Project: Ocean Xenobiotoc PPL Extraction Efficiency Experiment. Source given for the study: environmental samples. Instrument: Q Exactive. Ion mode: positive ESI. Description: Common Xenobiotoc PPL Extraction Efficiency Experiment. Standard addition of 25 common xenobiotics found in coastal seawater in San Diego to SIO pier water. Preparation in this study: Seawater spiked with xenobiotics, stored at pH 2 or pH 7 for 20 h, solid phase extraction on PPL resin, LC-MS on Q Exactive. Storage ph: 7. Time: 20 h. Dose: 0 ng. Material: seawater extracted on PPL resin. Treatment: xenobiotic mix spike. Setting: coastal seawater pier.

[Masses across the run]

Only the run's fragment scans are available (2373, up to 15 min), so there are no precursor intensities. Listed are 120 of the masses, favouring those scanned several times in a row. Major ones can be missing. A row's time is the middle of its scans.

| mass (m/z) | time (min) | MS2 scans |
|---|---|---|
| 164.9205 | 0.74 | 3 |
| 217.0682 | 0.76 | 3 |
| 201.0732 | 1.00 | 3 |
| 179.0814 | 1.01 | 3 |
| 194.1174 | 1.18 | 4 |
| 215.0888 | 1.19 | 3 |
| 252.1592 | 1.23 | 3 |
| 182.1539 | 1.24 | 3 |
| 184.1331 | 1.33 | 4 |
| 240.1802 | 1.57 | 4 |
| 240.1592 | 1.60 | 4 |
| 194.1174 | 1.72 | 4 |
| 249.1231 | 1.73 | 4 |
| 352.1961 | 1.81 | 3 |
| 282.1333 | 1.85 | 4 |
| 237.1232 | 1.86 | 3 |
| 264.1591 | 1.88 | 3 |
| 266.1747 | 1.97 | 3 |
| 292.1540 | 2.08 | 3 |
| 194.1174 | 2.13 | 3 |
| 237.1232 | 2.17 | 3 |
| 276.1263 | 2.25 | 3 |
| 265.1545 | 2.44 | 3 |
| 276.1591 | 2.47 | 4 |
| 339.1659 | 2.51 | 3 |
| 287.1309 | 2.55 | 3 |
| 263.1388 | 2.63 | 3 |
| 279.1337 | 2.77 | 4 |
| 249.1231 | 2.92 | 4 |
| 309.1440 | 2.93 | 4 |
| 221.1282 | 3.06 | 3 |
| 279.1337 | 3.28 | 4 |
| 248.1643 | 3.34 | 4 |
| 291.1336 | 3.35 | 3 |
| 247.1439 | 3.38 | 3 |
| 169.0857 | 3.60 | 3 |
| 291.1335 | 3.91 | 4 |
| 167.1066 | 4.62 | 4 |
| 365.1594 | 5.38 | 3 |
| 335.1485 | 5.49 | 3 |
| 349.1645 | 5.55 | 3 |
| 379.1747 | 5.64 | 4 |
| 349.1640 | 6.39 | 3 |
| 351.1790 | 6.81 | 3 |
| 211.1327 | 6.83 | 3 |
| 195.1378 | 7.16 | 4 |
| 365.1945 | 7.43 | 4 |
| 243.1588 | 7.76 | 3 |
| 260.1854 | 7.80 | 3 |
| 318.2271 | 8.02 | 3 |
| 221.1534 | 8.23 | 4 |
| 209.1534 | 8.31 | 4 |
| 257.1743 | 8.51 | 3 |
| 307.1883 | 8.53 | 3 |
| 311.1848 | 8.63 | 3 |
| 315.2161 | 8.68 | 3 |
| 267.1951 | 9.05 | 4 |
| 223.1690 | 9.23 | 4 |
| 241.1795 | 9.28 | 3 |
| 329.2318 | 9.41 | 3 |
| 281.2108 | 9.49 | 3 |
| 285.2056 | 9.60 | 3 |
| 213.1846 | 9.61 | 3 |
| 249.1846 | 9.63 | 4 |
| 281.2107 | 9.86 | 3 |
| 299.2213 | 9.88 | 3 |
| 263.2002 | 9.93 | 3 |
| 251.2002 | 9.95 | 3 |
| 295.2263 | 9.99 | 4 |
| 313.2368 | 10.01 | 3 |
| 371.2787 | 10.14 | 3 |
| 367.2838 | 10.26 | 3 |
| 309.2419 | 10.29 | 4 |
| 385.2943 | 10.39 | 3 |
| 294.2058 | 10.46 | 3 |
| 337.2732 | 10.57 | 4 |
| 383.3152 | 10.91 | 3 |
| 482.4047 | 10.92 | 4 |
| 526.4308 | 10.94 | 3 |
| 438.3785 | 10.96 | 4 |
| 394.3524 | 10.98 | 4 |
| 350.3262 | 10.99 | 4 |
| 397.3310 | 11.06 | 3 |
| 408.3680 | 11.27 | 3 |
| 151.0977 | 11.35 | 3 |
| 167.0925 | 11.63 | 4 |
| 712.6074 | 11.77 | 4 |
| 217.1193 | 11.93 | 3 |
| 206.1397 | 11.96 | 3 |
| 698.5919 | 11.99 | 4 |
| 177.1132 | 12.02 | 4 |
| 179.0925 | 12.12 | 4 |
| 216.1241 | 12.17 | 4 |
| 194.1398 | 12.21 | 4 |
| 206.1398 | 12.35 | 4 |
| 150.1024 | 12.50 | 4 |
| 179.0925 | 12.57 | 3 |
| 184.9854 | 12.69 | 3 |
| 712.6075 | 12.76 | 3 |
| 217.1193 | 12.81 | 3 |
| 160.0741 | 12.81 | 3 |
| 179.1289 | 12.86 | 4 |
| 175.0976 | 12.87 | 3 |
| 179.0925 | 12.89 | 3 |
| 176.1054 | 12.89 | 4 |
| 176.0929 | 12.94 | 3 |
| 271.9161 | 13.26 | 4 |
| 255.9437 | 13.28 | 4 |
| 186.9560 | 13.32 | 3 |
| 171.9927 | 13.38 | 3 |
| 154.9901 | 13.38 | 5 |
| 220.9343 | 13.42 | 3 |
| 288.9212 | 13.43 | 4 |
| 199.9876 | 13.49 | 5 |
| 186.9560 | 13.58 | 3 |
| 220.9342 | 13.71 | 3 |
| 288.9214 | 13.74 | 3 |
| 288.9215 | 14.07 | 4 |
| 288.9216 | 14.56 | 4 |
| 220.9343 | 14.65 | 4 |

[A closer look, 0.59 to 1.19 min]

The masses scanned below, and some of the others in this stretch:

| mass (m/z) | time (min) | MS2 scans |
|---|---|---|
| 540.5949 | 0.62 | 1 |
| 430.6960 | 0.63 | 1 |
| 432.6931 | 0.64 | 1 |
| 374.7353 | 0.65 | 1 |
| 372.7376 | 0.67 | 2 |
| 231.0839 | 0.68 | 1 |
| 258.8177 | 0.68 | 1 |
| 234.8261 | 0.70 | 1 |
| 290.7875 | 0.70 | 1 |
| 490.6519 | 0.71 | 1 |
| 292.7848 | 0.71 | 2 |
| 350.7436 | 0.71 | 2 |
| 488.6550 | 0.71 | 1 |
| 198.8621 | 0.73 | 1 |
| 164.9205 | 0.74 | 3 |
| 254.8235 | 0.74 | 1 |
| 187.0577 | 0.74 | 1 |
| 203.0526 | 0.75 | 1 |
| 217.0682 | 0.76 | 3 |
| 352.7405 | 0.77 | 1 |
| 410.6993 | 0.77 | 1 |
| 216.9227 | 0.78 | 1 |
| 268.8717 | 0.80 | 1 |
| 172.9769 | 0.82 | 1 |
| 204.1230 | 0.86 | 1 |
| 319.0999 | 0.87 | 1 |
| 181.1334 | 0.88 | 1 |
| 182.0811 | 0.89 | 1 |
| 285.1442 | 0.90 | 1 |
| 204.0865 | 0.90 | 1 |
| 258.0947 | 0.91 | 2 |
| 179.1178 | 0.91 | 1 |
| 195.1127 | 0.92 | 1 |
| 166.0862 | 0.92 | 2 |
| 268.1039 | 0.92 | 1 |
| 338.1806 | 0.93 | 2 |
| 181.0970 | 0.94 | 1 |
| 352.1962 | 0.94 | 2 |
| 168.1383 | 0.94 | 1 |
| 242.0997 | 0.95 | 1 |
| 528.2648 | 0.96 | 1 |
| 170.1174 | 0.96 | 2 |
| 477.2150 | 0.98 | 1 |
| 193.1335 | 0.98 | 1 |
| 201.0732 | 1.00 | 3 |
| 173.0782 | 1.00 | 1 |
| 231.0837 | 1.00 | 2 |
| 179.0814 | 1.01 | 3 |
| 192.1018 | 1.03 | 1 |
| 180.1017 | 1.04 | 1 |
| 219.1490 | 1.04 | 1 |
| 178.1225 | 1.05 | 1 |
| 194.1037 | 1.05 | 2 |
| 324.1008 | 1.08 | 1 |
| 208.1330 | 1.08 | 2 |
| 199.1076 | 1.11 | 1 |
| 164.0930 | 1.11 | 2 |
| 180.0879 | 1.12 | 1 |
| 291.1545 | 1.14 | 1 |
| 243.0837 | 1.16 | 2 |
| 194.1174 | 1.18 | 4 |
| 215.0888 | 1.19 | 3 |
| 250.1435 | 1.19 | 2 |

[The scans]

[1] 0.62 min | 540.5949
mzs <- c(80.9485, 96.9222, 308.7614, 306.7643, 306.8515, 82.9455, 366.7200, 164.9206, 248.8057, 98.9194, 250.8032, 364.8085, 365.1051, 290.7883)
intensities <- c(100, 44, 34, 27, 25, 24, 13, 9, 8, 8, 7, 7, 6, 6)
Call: Likely inorganic or metal-containing ion.

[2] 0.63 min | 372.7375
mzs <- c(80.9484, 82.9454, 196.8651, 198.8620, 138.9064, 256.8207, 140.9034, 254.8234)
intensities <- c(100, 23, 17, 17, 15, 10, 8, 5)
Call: Likely inorganic or metal-containing ion.

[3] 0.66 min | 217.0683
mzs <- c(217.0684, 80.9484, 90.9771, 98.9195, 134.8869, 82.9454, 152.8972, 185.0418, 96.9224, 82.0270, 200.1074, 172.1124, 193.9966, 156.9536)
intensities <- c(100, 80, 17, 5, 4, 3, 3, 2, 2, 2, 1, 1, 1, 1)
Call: Likely inorganic or metal-containing ion.

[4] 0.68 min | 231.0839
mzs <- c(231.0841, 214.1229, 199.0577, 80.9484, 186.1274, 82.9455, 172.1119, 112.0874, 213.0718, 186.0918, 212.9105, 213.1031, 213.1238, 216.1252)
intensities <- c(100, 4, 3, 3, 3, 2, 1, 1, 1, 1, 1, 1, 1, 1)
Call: Tentative composition C8H16NaO6+. This spectrum alone may not be enough to confirm it.

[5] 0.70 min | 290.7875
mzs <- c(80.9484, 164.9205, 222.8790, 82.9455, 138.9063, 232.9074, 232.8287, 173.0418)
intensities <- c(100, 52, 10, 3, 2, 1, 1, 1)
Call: Likely inorganic or metal-containing ion.

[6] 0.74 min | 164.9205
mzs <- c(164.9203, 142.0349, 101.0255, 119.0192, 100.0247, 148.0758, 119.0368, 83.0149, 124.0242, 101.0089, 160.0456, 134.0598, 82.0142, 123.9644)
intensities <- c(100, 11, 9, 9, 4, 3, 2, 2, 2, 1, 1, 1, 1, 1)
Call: No confident formula. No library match.

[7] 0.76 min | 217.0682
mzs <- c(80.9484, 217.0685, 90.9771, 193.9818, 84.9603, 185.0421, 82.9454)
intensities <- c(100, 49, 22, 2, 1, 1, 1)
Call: Likely inorganic or metal-containing ion.

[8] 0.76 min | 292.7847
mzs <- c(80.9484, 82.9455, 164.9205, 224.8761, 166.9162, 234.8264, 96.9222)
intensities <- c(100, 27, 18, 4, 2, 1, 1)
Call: Likely inorganic or metal-containing ion.

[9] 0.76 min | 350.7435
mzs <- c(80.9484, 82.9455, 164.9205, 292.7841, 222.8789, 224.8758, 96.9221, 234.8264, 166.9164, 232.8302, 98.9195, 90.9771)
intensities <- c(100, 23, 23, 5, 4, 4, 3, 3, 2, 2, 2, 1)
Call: Likely inorganic or metal-containing ion.

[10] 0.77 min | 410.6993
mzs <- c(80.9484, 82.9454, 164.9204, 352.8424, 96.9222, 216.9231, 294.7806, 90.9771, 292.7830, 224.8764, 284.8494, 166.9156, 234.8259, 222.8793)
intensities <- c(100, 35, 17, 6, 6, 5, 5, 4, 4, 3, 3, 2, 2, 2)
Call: Likely inorganic or metal-containing ion.

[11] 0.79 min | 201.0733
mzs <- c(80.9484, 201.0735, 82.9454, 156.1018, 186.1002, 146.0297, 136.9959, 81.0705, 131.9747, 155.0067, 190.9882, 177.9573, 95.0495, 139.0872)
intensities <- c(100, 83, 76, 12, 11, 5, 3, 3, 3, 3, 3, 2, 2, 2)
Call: Tentative composition C7H14NaO5+. A better scan would help confirm this. Some main peaks are unassigned, so the spectrum may be mixed.

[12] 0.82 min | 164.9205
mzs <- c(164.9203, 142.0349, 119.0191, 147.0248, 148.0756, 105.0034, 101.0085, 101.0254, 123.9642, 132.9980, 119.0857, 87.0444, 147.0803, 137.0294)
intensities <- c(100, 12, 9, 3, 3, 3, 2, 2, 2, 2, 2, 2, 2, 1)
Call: No confident formula. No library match.

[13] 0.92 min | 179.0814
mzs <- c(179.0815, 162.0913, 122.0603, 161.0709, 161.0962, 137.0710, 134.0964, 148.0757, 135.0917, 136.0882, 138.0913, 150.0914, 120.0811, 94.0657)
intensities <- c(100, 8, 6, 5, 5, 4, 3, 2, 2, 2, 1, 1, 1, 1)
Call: Ion formula C9H11N2O2+; adduct and structure open.
Peaks:
- m/z 94.0657 C6H8N+ (loss of C3H3NO2)
- m/z 120.0811 C8H10N+ (loss of CHNO2)
- m/z 122.0603 C7H8NO+ (loss of C2H3NO)
- m/z 135.0917 C8H11N2+ (loss of CO2)
- m/z 137.0710 C7H9N2O+ (loss of C2H2O)
- m/z 161.0709 C9H9N2O+ (loss of H2O)
- m/z 179.0815 precursor

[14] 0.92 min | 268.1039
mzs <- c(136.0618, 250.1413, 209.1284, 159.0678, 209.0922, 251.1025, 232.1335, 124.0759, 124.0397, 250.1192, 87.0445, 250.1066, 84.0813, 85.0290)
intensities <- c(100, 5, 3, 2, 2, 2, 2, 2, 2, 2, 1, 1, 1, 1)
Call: Likely Adenosine, Nc1ncnc2c1ncn2C1OC(CO)C(O)C1O (C10H13N5O4, [M+H]+).
Peaks:
- m/z 136.0618 C5H6N5+ protonated adenine
Ranked candidates for C10H13N5O4 [M+H]+:
- Adenosine, Nc1ncnc2c1ncn2C1OC(CO)C(O)C1O (0.79)
- none of these (0.21)

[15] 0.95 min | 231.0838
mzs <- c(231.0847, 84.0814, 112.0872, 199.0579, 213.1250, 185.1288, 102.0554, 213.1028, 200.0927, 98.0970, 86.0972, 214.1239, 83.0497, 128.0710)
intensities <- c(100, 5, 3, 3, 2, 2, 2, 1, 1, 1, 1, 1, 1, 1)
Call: Mass differences fit CH4O to 199.0579. Low-mass fragments fit 128.0710 C6H10NO2+, 112.0872 C5H10N3+, 102.0554 C4H8NO2+, 84.0814 C5H10N+. No confident formula. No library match.

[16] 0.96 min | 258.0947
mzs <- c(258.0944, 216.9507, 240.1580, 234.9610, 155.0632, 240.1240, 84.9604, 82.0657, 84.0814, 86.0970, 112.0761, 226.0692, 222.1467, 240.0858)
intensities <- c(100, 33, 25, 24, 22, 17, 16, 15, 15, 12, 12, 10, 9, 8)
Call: Tentative composition C9H17NNaO6+. Another ion of the same compound would help confirm this.

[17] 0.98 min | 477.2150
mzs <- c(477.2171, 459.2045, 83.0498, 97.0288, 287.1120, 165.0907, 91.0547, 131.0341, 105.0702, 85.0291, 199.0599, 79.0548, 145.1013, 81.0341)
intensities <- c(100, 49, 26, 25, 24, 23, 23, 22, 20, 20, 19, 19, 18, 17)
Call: Low-mass fragments fit 145.1013 C11H13+, 131.0341 C5H7O4+, 105.0702 C8H9+, 97.0288 C5H5O2+, 91.0547 C7H7+, 85.0291 C4H5O2+, 83.0498 C5H7O+, 81.0341 C5H5O+, 79.0548 C6H7+. No confident formula. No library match.

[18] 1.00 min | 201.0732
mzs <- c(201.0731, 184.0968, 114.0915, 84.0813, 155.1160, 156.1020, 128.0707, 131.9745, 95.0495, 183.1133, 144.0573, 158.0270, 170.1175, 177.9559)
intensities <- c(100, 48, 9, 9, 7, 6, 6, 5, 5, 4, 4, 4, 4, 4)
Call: Low-mass fragments fit 128.0707 C6H10NO2+. No confident formula. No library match.

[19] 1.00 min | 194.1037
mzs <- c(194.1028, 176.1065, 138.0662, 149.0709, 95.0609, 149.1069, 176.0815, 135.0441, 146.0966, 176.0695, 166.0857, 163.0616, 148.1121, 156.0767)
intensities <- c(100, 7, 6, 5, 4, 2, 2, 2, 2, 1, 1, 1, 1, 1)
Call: Ion formula C8H12N5O+; adduct and structure open. A better scan would help confirm this.

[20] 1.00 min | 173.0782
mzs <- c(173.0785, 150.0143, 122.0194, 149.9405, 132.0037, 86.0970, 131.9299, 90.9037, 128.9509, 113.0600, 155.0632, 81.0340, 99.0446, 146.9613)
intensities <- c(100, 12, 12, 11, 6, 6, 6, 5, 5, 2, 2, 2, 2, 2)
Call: Low-mass fragments fit 99.0446 C5H7O2+. No confident formula. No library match.

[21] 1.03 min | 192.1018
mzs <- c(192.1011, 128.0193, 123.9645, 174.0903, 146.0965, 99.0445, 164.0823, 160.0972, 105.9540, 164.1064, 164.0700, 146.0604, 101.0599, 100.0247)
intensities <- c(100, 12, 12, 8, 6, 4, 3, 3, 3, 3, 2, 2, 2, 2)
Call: Tentative composition C11H14NO2+.

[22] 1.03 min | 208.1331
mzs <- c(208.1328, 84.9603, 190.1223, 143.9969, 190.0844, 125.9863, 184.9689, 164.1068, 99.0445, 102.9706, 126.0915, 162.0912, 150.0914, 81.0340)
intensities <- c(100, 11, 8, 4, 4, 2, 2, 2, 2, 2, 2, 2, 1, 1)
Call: Tentative composition C12H18NO2+. A better scan would help confirm this.

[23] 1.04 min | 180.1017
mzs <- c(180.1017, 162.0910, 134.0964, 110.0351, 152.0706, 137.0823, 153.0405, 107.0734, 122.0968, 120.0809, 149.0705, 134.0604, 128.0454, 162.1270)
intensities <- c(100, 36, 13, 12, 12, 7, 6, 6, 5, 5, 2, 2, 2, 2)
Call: Likely formula C10H13NO2 ([M+H]+, ion C10H14NO2+).
Peaks:
- m/z 107.0734 C7H9N+•
- m/z 120.0809 C8H10N+ (loss of C2H4O2)
- m/z 122.0968 C8H12N+ (loss of C2H2O2)
- m/z 134.0604 C8H8NO+ (loss of C2H6O)
- m/z 134.0964 C9H12N+ (loss of CH2O2)
- m/z 152.0706 C8H10NO2+ (loss of C2H4)
- m/z 162.0910 C10H12NO+ (loss of H2O)
- m/z 180.1017 precursor

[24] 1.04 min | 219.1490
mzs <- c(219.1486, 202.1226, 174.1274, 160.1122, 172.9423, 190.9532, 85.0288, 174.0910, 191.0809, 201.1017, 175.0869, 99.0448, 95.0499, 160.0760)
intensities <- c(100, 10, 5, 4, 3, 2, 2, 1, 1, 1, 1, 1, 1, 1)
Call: Likely formula C13H18N2O ([M+H]+, ion C13H19N2O+).
Peaks:
- m/z 95.0499 C6H7O+
- m/z 160.0760 C10H10NO+ (loss of C3H9N)
- m/z 160.1122 C11H14N+ (loss of C2H5NO)
- m/z 174.0910 C11H12NO+ (loss of C2H7N)
- m/z 174.1274 C12H16N+ (loss of CH3NO)
- m/z 175.0869 C10H11N2O+ (loss of C3H8)
- m/z 202.1226 C13H16NO+ (loss of NH3)
- m/z 219.1486 precursor

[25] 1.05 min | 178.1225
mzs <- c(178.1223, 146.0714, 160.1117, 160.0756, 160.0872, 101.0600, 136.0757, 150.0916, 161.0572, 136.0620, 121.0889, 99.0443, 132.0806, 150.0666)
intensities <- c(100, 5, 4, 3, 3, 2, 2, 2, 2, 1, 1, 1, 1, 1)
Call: Likely formula C11H15NO ([M+H]+, ion C11H16NO+).

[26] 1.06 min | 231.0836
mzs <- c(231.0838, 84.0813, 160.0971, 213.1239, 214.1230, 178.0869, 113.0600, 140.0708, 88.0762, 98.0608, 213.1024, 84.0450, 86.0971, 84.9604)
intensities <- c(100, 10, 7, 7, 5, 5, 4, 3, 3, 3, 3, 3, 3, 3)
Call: Low-mass fragments fit 140.0708 C7H10NO2+. No confident formula. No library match.

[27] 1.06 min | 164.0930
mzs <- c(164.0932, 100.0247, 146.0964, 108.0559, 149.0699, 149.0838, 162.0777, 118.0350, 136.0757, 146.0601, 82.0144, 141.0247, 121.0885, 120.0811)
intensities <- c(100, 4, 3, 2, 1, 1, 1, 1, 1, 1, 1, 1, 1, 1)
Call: Ion formula C7H10N5+; adduct and structure open. A better scan would help confirm this.

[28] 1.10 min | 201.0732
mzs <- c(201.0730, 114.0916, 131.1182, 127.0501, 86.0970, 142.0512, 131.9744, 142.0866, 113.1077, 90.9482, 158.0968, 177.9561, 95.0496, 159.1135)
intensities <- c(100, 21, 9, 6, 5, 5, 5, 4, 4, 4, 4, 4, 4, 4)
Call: Low-mass fragments fit 127.0501 C5H7N2O2+. No confident formula. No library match.

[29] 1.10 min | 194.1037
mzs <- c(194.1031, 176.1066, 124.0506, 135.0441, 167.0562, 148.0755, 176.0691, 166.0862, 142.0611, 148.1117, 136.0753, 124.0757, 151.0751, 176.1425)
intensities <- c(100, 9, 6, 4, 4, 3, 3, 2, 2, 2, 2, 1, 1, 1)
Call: Ion formula C8H12N5O+; adduct and structure open. A better scan would help confirm this.

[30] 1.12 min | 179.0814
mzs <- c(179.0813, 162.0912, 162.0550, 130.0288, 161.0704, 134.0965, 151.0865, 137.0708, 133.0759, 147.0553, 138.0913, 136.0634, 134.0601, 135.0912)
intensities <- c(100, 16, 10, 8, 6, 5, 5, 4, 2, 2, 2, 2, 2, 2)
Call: Ion formula C9H11N2O2+; adduct and structure open.
Peaks:
- m/z 133.0759 C8H9N2+ (loss of CH2O2)
- m/z 134.0601 C8H8NO+ (loss of CH3NO)
- m/z 135.0912 C8H11N2+ (loss of CO2)
- m/z 136.0634 C7H8N2O+•
- m/z 137.0708 C7H9N2O+ (loss of C2H2O)
- m/z 147.0553 C8H7N2O+ (loss of CH4O)
- m/z 151.0865 C8H11N2O+ (loss of CO)
- m/z 161.0704 C9H9N2O+ (loss of H2O)
- m/z 162.0550 C9H8NO2+ (loss of NH3)
- m/z 179.0813 precursor

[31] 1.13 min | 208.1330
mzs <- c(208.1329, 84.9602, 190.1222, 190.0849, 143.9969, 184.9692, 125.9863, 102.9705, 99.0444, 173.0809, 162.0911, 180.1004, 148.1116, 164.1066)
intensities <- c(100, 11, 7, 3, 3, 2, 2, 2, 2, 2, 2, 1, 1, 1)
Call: Tentative composition C12H18NO2+. This spectrum alone may not be enough to confirm it.

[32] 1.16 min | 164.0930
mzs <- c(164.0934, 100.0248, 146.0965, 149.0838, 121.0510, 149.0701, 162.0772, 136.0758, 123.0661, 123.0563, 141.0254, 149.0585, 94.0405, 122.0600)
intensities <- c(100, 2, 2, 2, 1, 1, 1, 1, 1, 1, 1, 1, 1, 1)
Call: Ion formula C7H10N5+; adduct and structure open.

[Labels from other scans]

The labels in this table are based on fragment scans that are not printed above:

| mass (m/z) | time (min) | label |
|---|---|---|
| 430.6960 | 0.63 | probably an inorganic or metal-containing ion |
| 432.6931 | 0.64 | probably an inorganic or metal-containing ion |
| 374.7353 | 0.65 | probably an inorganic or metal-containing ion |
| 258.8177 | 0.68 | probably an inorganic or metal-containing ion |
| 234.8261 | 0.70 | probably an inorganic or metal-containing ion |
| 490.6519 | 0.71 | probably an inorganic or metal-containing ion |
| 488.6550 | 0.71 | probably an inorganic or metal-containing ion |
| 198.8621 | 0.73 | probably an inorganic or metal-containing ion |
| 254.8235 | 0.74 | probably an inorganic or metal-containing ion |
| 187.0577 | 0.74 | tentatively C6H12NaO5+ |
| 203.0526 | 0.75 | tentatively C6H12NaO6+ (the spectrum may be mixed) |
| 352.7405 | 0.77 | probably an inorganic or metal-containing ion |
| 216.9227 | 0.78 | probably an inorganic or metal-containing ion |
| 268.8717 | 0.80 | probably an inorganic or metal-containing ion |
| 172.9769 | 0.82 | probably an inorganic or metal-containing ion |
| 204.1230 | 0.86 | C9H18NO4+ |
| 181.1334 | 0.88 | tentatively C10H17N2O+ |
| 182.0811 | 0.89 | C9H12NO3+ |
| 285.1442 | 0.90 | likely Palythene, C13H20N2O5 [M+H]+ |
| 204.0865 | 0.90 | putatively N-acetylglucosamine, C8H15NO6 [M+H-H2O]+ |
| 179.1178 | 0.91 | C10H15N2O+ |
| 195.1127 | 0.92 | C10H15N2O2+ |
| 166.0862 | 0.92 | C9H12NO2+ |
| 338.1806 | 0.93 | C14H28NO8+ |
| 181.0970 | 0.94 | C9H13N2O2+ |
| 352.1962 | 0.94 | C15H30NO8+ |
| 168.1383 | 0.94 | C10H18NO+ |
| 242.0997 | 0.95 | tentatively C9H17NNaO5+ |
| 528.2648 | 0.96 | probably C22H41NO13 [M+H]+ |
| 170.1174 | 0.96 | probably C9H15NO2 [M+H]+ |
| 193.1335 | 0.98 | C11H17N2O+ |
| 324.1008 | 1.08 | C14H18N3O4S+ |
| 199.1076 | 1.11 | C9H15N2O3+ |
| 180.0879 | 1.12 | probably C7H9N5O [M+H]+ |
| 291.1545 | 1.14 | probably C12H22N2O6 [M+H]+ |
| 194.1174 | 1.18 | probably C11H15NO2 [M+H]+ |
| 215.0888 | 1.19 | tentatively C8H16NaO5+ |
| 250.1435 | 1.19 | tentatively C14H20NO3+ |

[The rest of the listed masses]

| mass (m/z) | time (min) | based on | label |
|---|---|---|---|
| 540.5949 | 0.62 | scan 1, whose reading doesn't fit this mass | no label |
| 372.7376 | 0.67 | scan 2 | probably an inorganic or metal-containing ion |
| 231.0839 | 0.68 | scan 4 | tentatively C8H16NaO6+ |
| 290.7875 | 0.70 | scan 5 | probably an inorganic or metal-containing ion |
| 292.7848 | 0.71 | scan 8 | probably an inorganic or metal-containing ion |
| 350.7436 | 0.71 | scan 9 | probably an inorganic or metal-containing ion |
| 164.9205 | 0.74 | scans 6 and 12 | no label |
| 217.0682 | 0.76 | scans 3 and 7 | probably an inorganic or metal-containing ion |
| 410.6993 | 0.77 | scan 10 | probably an inorganic or metal-containing ion |
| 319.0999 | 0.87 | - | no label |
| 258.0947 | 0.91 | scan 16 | tentatively C9H17NNaO6+ |
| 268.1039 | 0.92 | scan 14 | likely Adenosine, C10H13N5O4 [M+H]+ |
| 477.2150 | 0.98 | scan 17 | no label |
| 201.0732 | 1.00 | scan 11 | tentatively C7H14NaO5+ (the spectrum may be mixed) |
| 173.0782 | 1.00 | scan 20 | no label |
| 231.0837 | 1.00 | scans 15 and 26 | no label |
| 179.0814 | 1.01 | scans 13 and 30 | C9H11N2O2+ |
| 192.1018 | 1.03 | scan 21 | tentatively C11H14NO2+ |
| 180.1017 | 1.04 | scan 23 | probably C10H13NO2 [M+H]+ |
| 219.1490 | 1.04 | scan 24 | probably C13H18N2O [M+H]+ |
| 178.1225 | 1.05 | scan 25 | probably C11H15NO [M+H]+ |
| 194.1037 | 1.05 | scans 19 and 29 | probably C8H12N5O+ |
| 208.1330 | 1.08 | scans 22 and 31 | tentatively C12H18NO2+ |
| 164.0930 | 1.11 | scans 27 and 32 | probably C7H10N5+ |
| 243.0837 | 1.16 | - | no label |